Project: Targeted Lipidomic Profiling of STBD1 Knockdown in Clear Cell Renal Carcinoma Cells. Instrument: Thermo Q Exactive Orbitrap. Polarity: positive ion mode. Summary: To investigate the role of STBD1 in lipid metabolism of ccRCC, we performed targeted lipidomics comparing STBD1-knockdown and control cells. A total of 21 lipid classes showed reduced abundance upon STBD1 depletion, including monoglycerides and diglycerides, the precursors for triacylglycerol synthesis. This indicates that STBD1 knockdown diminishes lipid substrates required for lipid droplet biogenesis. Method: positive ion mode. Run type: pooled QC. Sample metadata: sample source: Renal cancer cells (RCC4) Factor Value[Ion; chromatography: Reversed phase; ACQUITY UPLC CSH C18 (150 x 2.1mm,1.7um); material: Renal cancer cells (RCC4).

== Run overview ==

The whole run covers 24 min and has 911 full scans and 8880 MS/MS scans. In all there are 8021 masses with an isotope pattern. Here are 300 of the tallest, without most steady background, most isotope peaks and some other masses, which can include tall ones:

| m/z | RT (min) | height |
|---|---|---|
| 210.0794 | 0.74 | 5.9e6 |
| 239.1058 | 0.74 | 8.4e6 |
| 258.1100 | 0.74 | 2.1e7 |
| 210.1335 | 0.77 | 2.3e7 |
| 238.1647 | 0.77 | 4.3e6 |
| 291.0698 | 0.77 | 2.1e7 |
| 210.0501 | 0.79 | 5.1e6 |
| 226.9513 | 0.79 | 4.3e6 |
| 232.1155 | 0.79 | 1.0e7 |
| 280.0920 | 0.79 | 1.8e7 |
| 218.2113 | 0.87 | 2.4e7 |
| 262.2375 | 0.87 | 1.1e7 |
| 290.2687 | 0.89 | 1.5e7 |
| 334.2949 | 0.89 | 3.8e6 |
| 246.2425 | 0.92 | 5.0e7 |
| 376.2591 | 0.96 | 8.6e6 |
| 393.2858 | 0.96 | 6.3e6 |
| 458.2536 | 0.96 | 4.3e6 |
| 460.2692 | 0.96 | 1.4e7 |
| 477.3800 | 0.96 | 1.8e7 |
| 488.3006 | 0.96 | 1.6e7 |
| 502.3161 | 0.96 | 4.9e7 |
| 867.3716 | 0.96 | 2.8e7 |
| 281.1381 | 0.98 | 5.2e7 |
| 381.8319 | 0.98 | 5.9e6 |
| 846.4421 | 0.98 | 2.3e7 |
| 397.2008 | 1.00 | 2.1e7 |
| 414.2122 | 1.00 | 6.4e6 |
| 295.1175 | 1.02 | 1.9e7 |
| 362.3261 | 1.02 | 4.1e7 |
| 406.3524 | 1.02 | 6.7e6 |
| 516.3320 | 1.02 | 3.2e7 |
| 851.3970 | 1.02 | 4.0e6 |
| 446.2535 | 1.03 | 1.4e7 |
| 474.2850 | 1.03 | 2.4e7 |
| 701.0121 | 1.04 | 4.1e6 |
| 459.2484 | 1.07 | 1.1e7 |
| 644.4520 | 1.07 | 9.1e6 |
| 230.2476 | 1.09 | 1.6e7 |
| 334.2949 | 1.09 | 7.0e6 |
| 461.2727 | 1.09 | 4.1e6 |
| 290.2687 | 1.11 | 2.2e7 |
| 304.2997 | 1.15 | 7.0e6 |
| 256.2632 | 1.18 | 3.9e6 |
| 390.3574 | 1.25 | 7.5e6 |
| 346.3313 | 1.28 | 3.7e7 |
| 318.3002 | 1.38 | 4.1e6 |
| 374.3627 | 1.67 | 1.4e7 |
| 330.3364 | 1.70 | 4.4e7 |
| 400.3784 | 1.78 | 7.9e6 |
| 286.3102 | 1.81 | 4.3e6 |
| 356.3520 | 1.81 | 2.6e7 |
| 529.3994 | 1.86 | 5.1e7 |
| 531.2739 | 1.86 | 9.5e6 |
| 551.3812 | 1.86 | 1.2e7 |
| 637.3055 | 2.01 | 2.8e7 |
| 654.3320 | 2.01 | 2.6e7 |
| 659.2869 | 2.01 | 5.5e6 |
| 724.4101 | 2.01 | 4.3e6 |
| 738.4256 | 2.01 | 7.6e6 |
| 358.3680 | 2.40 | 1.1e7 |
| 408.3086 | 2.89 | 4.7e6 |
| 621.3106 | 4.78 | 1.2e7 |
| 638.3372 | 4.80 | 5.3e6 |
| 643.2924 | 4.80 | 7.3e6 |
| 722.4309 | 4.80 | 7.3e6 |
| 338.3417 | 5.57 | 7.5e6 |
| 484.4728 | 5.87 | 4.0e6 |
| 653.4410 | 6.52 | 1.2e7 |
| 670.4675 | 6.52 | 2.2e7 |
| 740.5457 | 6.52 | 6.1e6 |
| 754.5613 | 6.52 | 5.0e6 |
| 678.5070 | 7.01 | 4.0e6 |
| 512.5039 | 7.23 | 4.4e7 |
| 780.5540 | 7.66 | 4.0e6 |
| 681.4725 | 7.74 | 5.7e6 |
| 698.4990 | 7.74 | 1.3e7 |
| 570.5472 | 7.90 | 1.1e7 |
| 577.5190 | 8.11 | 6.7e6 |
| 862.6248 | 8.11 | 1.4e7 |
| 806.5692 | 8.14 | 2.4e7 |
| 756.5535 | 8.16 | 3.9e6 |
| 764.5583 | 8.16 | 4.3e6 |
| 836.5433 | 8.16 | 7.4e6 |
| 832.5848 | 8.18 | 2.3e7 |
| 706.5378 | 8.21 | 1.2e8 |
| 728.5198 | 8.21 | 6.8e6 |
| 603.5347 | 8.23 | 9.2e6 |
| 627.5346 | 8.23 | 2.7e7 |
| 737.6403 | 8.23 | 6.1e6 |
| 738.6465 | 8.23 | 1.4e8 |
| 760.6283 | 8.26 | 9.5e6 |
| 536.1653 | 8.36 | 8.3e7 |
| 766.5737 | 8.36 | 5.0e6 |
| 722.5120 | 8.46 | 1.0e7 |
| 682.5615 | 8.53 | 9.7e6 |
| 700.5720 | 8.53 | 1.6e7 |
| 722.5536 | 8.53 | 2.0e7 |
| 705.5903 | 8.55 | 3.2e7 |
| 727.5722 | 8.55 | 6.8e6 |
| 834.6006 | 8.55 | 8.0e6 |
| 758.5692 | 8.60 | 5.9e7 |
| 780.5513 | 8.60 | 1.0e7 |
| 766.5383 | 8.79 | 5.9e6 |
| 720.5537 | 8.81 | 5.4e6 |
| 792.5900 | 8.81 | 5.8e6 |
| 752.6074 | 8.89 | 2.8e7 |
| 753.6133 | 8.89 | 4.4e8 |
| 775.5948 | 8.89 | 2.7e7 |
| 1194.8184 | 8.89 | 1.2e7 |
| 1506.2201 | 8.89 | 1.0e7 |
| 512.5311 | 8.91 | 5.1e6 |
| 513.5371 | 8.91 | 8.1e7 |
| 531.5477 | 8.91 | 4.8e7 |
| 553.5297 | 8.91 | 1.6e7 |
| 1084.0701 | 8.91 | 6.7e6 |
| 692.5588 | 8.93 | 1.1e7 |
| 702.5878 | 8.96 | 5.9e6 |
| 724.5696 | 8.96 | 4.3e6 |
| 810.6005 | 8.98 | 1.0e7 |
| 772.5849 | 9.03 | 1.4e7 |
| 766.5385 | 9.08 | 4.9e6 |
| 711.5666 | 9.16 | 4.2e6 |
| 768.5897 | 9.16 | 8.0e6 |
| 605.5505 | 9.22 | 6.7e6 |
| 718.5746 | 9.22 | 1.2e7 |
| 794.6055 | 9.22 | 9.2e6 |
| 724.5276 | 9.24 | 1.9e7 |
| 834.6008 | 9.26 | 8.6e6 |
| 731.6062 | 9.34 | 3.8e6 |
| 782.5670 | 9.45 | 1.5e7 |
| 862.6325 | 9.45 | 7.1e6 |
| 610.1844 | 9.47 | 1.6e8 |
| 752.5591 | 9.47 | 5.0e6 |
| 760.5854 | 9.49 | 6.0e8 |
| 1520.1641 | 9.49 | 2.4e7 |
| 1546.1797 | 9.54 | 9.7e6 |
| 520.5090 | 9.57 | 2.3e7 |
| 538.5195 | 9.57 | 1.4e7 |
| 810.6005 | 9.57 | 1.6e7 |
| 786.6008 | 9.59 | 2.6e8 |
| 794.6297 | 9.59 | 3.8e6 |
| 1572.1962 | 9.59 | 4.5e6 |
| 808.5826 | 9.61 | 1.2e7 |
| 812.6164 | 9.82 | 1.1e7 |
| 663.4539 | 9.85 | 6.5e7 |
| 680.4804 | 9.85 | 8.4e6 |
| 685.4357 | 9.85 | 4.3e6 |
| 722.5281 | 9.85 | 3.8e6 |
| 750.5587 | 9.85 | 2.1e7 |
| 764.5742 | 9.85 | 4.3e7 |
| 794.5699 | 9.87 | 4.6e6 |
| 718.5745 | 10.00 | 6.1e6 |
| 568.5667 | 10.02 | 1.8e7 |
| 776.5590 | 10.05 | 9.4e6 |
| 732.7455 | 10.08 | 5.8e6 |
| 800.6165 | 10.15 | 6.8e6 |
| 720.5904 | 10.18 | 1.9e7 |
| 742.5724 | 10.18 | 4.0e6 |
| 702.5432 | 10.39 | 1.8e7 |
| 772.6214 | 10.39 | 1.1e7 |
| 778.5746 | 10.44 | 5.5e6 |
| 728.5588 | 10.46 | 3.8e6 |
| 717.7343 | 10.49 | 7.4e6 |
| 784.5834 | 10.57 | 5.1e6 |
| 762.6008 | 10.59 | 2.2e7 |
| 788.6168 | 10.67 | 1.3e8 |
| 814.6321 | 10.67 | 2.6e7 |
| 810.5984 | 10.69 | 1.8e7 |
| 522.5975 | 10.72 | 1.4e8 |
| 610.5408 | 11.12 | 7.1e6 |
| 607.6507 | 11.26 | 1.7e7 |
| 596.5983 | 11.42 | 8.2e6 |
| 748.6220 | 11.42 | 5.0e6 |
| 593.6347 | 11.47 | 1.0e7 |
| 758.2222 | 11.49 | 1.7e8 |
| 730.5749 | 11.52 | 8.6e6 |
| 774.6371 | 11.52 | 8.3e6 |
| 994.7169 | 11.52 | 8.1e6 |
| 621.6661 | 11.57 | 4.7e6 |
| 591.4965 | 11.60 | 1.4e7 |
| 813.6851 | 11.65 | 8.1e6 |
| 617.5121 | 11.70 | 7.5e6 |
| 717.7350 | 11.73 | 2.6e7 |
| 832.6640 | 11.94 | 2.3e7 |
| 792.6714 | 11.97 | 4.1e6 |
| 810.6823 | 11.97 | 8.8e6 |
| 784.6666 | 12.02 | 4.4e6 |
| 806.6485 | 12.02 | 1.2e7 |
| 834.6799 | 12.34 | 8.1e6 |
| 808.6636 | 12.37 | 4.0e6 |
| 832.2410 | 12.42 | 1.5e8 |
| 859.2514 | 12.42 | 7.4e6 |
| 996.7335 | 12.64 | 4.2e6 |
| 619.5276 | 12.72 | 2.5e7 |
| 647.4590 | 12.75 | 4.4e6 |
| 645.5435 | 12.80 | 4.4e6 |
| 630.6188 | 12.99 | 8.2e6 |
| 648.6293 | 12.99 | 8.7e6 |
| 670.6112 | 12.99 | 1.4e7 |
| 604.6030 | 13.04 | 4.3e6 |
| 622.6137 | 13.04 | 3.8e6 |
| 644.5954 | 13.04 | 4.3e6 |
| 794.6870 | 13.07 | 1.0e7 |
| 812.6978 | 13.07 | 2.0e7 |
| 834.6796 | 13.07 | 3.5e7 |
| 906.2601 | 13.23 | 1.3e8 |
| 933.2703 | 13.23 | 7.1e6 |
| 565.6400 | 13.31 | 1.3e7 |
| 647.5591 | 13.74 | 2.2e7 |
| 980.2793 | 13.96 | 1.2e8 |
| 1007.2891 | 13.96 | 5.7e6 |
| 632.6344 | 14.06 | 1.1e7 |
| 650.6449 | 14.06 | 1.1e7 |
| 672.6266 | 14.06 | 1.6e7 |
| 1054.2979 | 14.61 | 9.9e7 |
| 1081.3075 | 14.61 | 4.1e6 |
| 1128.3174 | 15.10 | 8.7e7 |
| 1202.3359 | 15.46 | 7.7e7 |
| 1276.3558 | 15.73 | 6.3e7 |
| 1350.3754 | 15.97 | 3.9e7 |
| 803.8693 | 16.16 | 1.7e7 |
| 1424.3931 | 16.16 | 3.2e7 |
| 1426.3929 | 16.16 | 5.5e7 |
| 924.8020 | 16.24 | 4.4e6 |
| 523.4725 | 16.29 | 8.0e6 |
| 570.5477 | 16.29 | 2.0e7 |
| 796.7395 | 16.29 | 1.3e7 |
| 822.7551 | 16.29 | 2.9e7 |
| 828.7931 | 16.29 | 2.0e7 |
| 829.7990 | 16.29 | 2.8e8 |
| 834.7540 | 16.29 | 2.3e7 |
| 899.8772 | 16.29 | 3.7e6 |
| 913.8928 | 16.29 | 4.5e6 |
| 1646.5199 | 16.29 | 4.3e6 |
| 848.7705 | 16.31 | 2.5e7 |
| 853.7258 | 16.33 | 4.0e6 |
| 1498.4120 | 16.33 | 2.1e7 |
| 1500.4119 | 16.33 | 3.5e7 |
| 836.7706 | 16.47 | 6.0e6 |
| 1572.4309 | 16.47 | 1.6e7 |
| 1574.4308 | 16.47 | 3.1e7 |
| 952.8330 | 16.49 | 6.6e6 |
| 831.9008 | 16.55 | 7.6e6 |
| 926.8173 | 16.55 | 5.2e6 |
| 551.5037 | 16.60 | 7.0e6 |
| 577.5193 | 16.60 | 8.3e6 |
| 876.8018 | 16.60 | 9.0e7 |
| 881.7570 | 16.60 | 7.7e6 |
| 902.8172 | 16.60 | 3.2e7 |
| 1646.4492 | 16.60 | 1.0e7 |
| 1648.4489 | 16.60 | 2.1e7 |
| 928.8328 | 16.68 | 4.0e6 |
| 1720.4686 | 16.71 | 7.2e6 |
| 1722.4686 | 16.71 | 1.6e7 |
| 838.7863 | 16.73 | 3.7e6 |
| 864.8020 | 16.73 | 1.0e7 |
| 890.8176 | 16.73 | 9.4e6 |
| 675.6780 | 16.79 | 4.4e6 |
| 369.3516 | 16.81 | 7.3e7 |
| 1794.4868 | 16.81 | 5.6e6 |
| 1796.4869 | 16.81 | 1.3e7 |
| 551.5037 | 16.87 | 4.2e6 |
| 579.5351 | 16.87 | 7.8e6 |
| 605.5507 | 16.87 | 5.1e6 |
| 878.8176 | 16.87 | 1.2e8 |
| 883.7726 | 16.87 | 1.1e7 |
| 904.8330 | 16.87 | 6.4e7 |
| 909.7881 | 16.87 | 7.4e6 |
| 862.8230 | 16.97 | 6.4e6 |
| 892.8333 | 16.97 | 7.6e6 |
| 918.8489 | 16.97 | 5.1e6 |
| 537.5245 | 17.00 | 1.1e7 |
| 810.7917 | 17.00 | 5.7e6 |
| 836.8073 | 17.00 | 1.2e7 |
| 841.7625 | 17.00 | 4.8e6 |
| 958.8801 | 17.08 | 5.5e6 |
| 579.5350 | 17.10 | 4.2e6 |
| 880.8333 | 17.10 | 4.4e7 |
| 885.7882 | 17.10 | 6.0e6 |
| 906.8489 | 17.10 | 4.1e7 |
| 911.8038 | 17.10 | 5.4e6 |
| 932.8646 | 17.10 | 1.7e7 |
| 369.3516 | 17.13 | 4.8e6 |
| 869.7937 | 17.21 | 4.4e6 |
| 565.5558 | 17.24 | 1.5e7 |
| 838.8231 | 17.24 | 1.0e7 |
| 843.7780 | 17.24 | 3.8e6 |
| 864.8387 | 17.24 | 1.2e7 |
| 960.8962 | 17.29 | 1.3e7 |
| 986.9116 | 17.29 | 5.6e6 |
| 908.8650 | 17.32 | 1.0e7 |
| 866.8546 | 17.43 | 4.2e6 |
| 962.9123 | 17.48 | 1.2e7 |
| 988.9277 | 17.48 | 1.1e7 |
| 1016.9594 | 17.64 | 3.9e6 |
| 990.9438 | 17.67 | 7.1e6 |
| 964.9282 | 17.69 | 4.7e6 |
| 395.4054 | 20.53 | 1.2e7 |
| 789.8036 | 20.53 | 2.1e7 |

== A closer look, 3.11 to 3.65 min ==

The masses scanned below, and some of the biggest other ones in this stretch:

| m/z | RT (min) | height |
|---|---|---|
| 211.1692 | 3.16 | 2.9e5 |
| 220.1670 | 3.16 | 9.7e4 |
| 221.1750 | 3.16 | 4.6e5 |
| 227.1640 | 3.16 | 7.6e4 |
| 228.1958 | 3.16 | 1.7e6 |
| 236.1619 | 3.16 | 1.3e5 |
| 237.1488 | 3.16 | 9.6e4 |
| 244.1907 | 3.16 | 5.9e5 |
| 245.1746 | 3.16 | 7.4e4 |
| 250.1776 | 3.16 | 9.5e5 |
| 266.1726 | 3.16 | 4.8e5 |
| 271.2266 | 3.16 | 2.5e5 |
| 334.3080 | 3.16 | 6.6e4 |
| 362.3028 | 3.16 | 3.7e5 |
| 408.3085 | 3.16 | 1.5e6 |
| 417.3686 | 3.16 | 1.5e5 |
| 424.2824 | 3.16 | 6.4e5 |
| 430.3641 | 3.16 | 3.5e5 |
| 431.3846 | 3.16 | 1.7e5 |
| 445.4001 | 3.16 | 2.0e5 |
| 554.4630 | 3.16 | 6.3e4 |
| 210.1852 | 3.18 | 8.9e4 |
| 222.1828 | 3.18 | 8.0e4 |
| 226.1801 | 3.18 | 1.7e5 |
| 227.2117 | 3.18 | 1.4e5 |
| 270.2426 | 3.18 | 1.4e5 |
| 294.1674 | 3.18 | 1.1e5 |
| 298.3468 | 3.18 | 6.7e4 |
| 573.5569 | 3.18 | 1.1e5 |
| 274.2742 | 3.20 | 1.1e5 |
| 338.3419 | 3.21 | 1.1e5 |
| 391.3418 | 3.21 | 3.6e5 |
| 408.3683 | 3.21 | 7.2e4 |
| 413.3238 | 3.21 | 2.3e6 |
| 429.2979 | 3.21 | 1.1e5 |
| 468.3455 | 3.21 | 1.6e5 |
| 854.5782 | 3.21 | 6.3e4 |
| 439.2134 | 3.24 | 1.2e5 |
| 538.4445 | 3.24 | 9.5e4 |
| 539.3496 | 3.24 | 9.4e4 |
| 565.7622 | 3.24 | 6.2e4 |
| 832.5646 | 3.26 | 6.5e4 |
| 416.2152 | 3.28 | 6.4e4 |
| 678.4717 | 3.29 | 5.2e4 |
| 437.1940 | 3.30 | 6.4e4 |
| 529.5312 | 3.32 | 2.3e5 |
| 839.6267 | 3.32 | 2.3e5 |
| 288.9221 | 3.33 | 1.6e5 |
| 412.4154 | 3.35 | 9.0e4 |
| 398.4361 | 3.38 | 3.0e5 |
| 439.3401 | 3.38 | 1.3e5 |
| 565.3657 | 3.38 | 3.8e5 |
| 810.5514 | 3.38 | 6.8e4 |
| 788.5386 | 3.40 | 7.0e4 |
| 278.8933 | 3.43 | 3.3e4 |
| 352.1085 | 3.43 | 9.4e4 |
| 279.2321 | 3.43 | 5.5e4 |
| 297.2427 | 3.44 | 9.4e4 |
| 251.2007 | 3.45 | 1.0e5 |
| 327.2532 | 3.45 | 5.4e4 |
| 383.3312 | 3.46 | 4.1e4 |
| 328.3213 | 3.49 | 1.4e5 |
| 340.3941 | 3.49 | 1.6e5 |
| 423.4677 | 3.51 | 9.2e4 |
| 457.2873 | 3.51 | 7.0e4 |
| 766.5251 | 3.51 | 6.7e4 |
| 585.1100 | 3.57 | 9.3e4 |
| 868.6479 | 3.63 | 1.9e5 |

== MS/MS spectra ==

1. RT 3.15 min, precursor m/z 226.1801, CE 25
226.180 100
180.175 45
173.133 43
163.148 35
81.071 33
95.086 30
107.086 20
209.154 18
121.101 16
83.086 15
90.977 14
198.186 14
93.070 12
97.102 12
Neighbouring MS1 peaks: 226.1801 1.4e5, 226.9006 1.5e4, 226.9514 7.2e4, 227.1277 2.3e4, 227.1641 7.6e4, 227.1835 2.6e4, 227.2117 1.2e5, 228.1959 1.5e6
The ion is C13H24NO2+. Confidence 1.00.
Peaks: 226.180 = precursor; 209.154 = C13H21O2+ (loss of NH3); 198.186 = C12H24NO+ (loss of CO); 180.175 = C12H22N+ (loss of CH2O2); 173.133 = C13H17+ (loss of 2 H2O + NH3); 121.101 = C9H13+; 107.086 = C8H11+; 97.102 = C7H13+; 95.086 = C7H11+; 93.070 = C7H9+; 83.086 = C6H11+; 81.071 = C6H9+

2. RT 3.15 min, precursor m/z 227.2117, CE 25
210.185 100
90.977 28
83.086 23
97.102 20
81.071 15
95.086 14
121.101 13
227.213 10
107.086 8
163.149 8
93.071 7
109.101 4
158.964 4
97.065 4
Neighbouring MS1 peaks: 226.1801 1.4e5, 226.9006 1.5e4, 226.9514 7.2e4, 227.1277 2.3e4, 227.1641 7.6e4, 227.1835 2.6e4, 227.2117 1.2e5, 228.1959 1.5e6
Likely formula C13H26N2O ([M+H]+, ion C13H27N2O+). Confidence 0.74. The spectrum may be mixed.
Peaks: 227.213 = precursor; 210.185 = C13H24NO+ (loss of NH3); 163.149 = C12H19+; 121.101 = C9H13+; 109.101 = C8H13+; 107.086 = C8H11+; 97.102 = C7H13+; 97.065 = C6H9O+; 95.086 = C7H11+; 93.071 = C7H9+; 83.086 = C6H11+; 81.071 = C6H9+

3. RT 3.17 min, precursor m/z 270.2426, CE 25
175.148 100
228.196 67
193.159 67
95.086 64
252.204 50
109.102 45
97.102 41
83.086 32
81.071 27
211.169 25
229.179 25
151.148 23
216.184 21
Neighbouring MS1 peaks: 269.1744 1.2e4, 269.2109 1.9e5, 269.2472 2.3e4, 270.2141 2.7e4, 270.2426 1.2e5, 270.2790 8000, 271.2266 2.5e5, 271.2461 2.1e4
The ion is C16H32NO2+. Confidence 0.98.
Peaks: 211.169 = C13H23O2+ (loss of C3H9N); 193.159 = C13H21O+; 175.148 = C13H19+; 151.148 = C11H19+; 109.102 = C8H13+; 97.102 = C7H13+; 95.086 = C7H11+; 83.086 = C6H11+; 81.071 = C6H9+

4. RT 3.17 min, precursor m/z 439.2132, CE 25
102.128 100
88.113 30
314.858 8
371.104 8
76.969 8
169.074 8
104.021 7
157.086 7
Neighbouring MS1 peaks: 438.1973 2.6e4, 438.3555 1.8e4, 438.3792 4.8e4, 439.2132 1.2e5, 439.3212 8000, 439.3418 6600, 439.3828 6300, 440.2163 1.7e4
Small ions: 102.128 C6H16N+, 88.113 C5H14N+.

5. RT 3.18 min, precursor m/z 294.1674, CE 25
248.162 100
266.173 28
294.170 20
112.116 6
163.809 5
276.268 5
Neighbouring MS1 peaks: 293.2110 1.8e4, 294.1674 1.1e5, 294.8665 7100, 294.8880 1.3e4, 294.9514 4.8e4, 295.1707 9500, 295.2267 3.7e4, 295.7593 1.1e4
Ion formula probably C14H25NNaO4+.

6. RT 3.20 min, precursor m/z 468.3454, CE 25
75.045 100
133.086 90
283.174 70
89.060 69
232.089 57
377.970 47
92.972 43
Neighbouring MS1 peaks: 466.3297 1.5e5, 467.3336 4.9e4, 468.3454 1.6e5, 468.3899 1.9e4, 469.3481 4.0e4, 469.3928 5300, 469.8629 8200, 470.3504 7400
Tentatively the lipid LPA O-20:1 (C23H47O6P, [M+NH4]+). Confidence 0.51.
Peaks: 75.045 = C3H7O2+

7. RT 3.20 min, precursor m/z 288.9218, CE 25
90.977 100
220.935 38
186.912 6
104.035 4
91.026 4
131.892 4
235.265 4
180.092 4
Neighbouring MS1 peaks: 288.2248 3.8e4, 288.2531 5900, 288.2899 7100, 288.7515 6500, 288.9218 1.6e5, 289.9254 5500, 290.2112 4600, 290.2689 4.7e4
Reads as inorganic or metal-containing ion. Confidence 0.80.

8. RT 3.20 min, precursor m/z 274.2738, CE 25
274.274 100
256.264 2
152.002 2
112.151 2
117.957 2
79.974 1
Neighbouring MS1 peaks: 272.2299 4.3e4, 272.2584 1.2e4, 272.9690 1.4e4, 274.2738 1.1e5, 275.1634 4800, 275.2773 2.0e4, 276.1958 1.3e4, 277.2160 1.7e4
Ion formula probably C16H36NO2+.

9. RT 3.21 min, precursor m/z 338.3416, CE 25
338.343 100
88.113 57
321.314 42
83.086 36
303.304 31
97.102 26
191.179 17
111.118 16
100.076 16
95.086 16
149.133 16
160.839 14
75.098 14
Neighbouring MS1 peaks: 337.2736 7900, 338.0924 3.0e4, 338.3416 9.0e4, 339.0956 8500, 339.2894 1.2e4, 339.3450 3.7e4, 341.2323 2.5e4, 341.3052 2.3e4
Probably FA 22:1 amide, C22H43NO, as [M+H]+. Confidence 0.80.
Peaks: 338.343 = precursor; 149.133 = C11H17+; 111.118 = C8H15+; 100.076 = C5H10NO+; 97.102 = C7H13+; 95.086 = C7H11+; 88.113 = C5H14N+; 83.086 = C6H11+

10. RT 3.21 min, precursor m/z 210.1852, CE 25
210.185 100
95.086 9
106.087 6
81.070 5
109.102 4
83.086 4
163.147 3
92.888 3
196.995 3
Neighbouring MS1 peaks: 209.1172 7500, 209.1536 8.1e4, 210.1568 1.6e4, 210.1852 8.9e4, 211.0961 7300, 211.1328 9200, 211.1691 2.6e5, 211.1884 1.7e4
Appears at about the same time as scan 2, and the two masses fit one molecule, C13H26N2O, as [M+H]+ there and [M+H-NH3]+ here. The ion is then C13H24NO+.
Peaks: 210.185 = precursor; 109.102 = C8H13+; 95.086 = C7H11+; 83.086 = C6H11+; 81.070 = C6H9+

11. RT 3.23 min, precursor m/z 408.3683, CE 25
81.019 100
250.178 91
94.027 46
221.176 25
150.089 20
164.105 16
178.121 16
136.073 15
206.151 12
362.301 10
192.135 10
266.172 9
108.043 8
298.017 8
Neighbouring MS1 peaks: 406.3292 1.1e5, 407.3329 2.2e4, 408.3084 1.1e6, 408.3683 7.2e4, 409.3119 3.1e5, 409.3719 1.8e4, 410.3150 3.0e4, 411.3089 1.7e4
Likely formula C22H46O5 ([M+NH4]+, ion C22H50NO5+). Confidence 0.73. The spectrum may be mixed.
Ranked candidates for C22H46O5 [M+NH4]+: 2-[2-[2-(2-tetradecoxyethoxy)ethoxy]ethoxy]ethanol, CCCCCCCCCCCCCCOCCOCCOCCOCCO: 0.41; something else: 0.59
Peaks: 221.176 = C11H25O4+

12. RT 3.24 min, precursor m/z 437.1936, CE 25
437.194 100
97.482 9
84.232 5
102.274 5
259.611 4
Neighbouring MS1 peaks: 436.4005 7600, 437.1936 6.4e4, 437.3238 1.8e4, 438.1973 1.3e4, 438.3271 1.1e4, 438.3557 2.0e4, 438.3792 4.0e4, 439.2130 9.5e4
Ion formula probably C24H30NaO6+. Another ion of the same compound would help confirm this.

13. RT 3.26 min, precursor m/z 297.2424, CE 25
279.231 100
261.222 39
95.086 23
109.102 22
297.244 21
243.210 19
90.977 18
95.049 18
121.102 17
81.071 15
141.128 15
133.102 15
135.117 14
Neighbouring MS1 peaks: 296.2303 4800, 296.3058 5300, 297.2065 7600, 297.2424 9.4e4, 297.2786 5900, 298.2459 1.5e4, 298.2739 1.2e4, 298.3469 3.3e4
The ion is C18H33O3+.

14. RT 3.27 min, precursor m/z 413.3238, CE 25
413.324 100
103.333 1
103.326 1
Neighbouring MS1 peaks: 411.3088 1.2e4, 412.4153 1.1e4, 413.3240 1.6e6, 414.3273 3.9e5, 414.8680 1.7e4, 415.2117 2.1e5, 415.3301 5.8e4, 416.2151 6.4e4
Comes out with scan 11, and the two masses fit one molecule, C22H46O5, as [M+NH4]+ there and [M+Na]+ here. The ion is then C22H46NaO5+.

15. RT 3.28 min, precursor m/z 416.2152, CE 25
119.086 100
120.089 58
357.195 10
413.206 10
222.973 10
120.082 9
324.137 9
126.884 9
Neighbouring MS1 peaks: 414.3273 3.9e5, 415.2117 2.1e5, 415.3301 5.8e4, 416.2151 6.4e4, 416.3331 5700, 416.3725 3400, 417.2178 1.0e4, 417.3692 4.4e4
Ion formula probably C24H31O6+. What was isolated is the M+1 isotope of that ion. Confidence 0.90.

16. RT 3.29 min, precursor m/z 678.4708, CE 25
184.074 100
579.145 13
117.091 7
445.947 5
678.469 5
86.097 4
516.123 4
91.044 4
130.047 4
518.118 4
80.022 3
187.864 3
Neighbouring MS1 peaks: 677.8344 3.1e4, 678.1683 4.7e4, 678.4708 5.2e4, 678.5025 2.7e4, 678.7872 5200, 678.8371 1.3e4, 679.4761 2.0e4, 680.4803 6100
Ion formula probably C35H69NO9P+. Confidence 0.60. The spectrum may be mixed.
Peaks: 678.469 = precursor; 184.074 = C5H15NO4P+; 117.091 = C6H13O2+; 86.097 = C5H12N+

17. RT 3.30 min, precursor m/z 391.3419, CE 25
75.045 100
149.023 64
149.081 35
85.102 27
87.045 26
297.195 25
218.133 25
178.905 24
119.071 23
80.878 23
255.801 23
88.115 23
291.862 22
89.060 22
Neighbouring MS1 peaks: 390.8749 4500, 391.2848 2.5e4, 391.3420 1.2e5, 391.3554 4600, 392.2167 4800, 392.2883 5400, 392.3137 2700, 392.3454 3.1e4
Ion formula probably C22H47O5+. Confidence 0.55.
Ranked candidates for C22H46O5 [M+H]+: 1-(2-hydroxy-3-octoxypropoxy)-3-octoxypropan-2-ol, CCCCCCCCOCC(O)COCC(O)COCCCCCCCC: 0.10; 3-butoxy-2-(3-dodecoxy-2-hydroxypropoxy)propan-1-ol, CCCCCCCCCCCCOCC(O)COC(CO)COCCCC: 0.06; 3-(3-hexadecoxy-2-hydroxypropoxy)propane-1,2-diol, CCCCCCCCCCCCCCCCOCC(O)COCC(O)CO: 0.05; 3-(2-butoxy-3-dodecoxypropoxy)propane-1,2-diol, CCCCCCCCCCCCOCC(COCC(O)CO)OCCCC: 0.05; 3-(1-butoxy-3-dodecoxypropan-2-yl)oxypropane-1,2-diol, CCCCCCCCCCCCOCC(COCCCC)OCC(O)CO: 0.04; something else: 0.70
Peaks: 149.081 = C6H13O4+; 119.071 = C5H11O3+; 87.045 = C4H7O2+; 85.102 = C6H13+; 75.045 = C3H7O2+

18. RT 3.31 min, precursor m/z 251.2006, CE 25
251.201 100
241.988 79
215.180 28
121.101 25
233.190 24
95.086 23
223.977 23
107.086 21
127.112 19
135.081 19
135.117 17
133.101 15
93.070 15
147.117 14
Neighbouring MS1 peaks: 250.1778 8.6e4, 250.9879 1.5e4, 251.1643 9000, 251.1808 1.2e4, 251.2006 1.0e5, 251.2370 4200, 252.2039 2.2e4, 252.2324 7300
The ion is C16H27O2+. Confidence 0.91.
Peaks: 251.201 = precursor; 233.190 = C16H25O+ (loss of H2O); 215.180 = C16H23+ (loss of 2 H2O); 147.117 = C11H15+; 135.117 = C10H15+; 135.081 = C9H11O+; 133.101 = C10H13+; 127.112 = C8H15O+; 121.101 = C9H13+; 107.086 = C8H11+; 95.086 = C7H11+; 93.070 = C7H9+

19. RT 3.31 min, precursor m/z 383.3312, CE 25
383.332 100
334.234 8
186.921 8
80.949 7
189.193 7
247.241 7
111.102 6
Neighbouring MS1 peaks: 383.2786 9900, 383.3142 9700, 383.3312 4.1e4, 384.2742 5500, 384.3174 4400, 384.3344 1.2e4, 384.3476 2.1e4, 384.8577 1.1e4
Ion formula probably C27H43O+. This scan alone may not settle the call.

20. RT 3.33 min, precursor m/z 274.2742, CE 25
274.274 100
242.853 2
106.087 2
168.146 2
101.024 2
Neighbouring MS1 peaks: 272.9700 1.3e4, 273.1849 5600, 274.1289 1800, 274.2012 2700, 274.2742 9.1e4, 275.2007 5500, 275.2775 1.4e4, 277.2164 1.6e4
Ion formula probably C16H36NO2+.

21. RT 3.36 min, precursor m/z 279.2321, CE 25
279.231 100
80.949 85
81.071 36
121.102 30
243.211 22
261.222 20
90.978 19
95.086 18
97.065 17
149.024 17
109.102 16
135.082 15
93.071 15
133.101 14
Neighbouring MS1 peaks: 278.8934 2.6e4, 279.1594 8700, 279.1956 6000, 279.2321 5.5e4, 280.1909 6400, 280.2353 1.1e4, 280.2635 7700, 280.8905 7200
Small ions: 121.102 C9H13+, 109.102 C8H13+, 97.065 C6H9O+, 95.086 C7H11+, 81.071 C6H9+. The spectrum may be mixed.

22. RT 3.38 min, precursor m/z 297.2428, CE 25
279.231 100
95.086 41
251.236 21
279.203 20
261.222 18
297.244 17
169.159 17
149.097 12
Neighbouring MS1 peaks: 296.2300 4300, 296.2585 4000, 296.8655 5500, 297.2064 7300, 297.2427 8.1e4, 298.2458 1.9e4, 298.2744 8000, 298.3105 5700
Likely formula C18H32O3 ([M+H]+, ion C18H33O3+).

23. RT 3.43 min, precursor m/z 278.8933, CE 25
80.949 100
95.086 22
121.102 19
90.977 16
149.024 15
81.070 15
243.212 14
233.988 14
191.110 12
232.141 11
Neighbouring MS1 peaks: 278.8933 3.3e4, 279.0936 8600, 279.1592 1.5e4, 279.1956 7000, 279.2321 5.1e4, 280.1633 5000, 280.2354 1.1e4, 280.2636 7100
No confident match or formula. The spectrum may be mixed.

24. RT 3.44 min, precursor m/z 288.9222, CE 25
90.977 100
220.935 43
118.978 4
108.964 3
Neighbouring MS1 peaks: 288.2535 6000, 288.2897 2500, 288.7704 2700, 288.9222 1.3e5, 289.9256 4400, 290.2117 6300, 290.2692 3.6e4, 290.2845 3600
Reads as inorganic or metal-containing ion. Confidence 0.65.

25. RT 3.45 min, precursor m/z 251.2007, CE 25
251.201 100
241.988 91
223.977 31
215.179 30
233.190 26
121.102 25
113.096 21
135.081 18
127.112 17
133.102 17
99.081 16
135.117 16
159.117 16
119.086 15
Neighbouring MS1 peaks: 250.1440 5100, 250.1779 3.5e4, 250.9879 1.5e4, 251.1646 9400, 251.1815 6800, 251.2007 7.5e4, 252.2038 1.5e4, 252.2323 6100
The ion is C16H27O2+. Confidence 0.91.
Peaks: 251.201 = precursor; 233.190 = C16H25O+ (loss of H2O); 135.117 = C10H15+; 135.081 = C9H11O+; 133.102 = C10H13+; 127.112 = C8H15O+; 121.102 = C9H13+; 119.086 = C9H11+; 113.096 = C7H13O+; 99.081 = C6H11O+

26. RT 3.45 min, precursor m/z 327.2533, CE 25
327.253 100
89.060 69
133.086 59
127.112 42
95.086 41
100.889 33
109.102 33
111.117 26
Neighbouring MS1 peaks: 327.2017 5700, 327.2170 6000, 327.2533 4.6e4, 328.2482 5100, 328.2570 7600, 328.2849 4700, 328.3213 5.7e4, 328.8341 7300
The ion is C19H35O4+. Confidence 1.00.
Peaks: 327.253 = precursor; 127.112 = C8H15O+; 111.117 = C8H15+; 109.102 = C8H13+; 95.086 = C7H11+

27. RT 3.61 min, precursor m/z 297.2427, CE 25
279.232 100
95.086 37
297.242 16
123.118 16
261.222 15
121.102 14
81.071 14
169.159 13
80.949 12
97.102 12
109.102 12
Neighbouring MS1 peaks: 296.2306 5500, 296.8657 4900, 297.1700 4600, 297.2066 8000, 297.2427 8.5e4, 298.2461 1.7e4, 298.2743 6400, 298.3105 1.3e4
The ion is C18H33O3+. Confidence 1.00.
Peaks: 297.242 = precursor; 279.232 = C18H31O2+ (loss of H2O); 261.222 = C18H29O+ (loss of 2 H2O); 169.159 = C11H21O+; 123.118 = C9H15+; 121.102 = C9H13+; 109.102 = C8H13+; 97.102 = C7H13+; 95.086 = C7H11+; 81.071 = C6H9+

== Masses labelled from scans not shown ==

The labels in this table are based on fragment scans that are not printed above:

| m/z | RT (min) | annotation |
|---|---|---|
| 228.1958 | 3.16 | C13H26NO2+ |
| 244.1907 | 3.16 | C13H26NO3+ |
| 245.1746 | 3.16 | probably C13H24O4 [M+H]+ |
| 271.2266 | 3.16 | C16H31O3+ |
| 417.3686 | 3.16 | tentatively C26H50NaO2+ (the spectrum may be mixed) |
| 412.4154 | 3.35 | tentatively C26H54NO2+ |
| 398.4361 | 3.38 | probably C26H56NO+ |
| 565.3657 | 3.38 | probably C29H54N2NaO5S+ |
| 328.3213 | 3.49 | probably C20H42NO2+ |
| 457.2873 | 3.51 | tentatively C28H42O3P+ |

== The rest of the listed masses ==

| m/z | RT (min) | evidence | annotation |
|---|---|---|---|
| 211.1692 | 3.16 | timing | probably [M+H-NH3]+ of the molecule that gives 228.1958 (C13H25NO2) |
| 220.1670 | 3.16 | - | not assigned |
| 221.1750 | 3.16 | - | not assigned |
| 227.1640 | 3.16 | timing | probably [M+H-NH3]+ of the molecule that gives 244.1907 (C13H25NO3) |
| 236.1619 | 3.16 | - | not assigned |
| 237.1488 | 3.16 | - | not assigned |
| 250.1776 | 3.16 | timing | probably [M+Na]+ of the molecule that gives 228.1958 (C13H25NO2) |
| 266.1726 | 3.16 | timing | probably [M+Na]+ of the molecule that gives 244.1907 (C13H25NO3) |
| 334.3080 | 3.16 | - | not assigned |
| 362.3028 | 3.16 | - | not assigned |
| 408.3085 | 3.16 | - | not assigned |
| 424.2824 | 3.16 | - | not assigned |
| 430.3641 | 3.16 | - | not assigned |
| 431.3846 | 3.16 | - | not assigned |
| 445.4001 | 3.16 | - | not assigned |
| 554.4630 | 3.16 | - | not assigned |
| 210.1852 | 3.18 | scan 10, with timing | probably [M+H-NH3]+ of the molecule that gives 227.2117 (C13H26N2O) |
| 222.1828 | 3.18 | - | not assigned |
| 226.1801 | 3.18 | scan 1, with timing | probably [M+H-H2O]+ of the molecule that gives 244.1907 (C13H25NO3) |
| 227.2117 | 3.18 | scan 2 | probably C13H26N2O [M+H]+ (the spectrum may be mixed) |
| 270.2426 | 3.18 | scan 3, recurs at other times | C16H32NO2+ (perhaps background, or a peak's tail) |
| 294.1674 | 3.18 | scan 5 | tentatively C14H25NNaO4+ |
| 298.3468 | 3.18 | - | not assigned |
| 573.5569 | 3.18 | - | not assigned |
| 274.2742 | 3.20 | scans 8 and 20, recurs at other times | tentatively C16H36NO2+ (perhaps background, or a peak's tail) |
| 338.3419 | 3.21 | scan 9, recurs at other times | likely FA 22:1 amide, C22H43NO [M+H]+, usually a lab contaminant (perhaps background, or a peak's tail) |
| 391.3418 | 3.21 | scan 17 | tentatively C22H47O5+ |
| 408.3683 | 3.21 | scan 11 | probably C22H46O5 [M+NH4]+ (the spectrum may be mixed) |
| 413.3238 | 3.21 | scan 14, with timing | probably [M+Na]+ of the molecule that gives 408.3683 (C22H46O5) |
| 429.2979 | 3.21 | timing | probably [M+K]+ of the molecule that gives 408.3683 (C22H46O5) |
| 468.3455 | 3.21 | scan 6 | tentatively LPA O-20:1, C23H47O6P [M+NH4]+ |
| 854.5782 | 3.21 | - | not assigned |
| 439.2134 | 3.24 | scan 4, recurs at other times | not assigned (perhaps background, or a peak's tail) |
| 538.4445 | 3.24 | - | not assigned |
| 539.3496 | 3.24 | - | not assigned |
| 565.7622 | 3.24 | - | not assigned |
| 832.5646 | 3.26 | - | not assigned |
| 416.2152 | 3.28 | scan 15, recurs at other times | perhaps an isotope peak of C24H31O6+ (perhaps background, or a peak's tail) |
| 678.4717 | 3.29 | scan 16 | tentatively C35H69NO9P+ (the spectrum may be mixed) |
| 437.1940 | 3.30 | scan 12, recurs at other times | tentatively C24H30NaO6+ (perhaps background, or a peak's tail) |
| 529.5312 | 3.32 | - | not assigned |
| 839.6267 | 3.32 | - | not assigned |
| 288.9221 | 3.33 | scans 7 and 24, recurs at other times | probably an inorganic or metal-containing ion (perhaps background, or a peak's tail) |
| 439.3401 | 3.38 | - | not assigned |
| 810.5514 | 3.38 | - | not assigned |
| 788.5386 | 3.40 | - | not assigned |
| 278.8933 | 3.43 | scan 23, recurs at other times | not assigned (perhaps background, or a peak's tail) |
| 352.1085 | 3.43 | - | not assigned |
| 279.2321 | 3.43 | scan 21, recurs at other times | not assigned (perhaps background, or a peak's tail) |
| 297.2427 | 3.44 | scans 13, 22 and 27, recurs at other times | probably C18H32O3 [M+H]+ (perhaps background, or a peak's tail) |
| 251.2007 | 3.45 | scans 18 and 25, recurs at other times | C16H27O2+ (perhaps background, or a peak's tail) |
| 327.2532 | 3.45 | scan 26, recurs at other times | C19H35O4+ (perhaps background, or a peak's tail) |
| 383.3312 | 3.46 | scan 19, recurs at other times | tentatively C27H43O+ (perhaps background, or a peak's tail) |
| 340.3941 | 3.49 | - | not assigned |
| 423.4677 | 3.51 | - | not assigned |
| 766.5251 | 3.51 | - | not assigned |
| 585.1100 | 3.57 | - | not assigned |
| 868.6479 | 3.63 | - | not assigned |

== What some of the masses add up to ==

- At 3.16 min, 3 masses probably come from one molecule, C13H25NO2: 228.1958 [M+H]+, 250.1776 [M+Na]+ and 211.1692 [M+H-NH3]+.
- At 3.16 min, 4 masses probably come from one molecule, C13H25NO3: 244.1907 [M+H]+, 266.1726 [M+Na]+, 226.1801 [M+H-H2O]+ and 227.1640 [M+H-NH3]+.
- At 3.18 min, 2 masses probably come from one molecule, C13H26N2O: 227.2117 [M+H]+ and 210.1852 [M+H-NH3]+.
- At 3.21 min, 3 masses probably come from one molecule, C22H46O5: 408.3683 [M+NH4]+, 413.3238 [M+Na]+ and 429.2979 [M+K]+.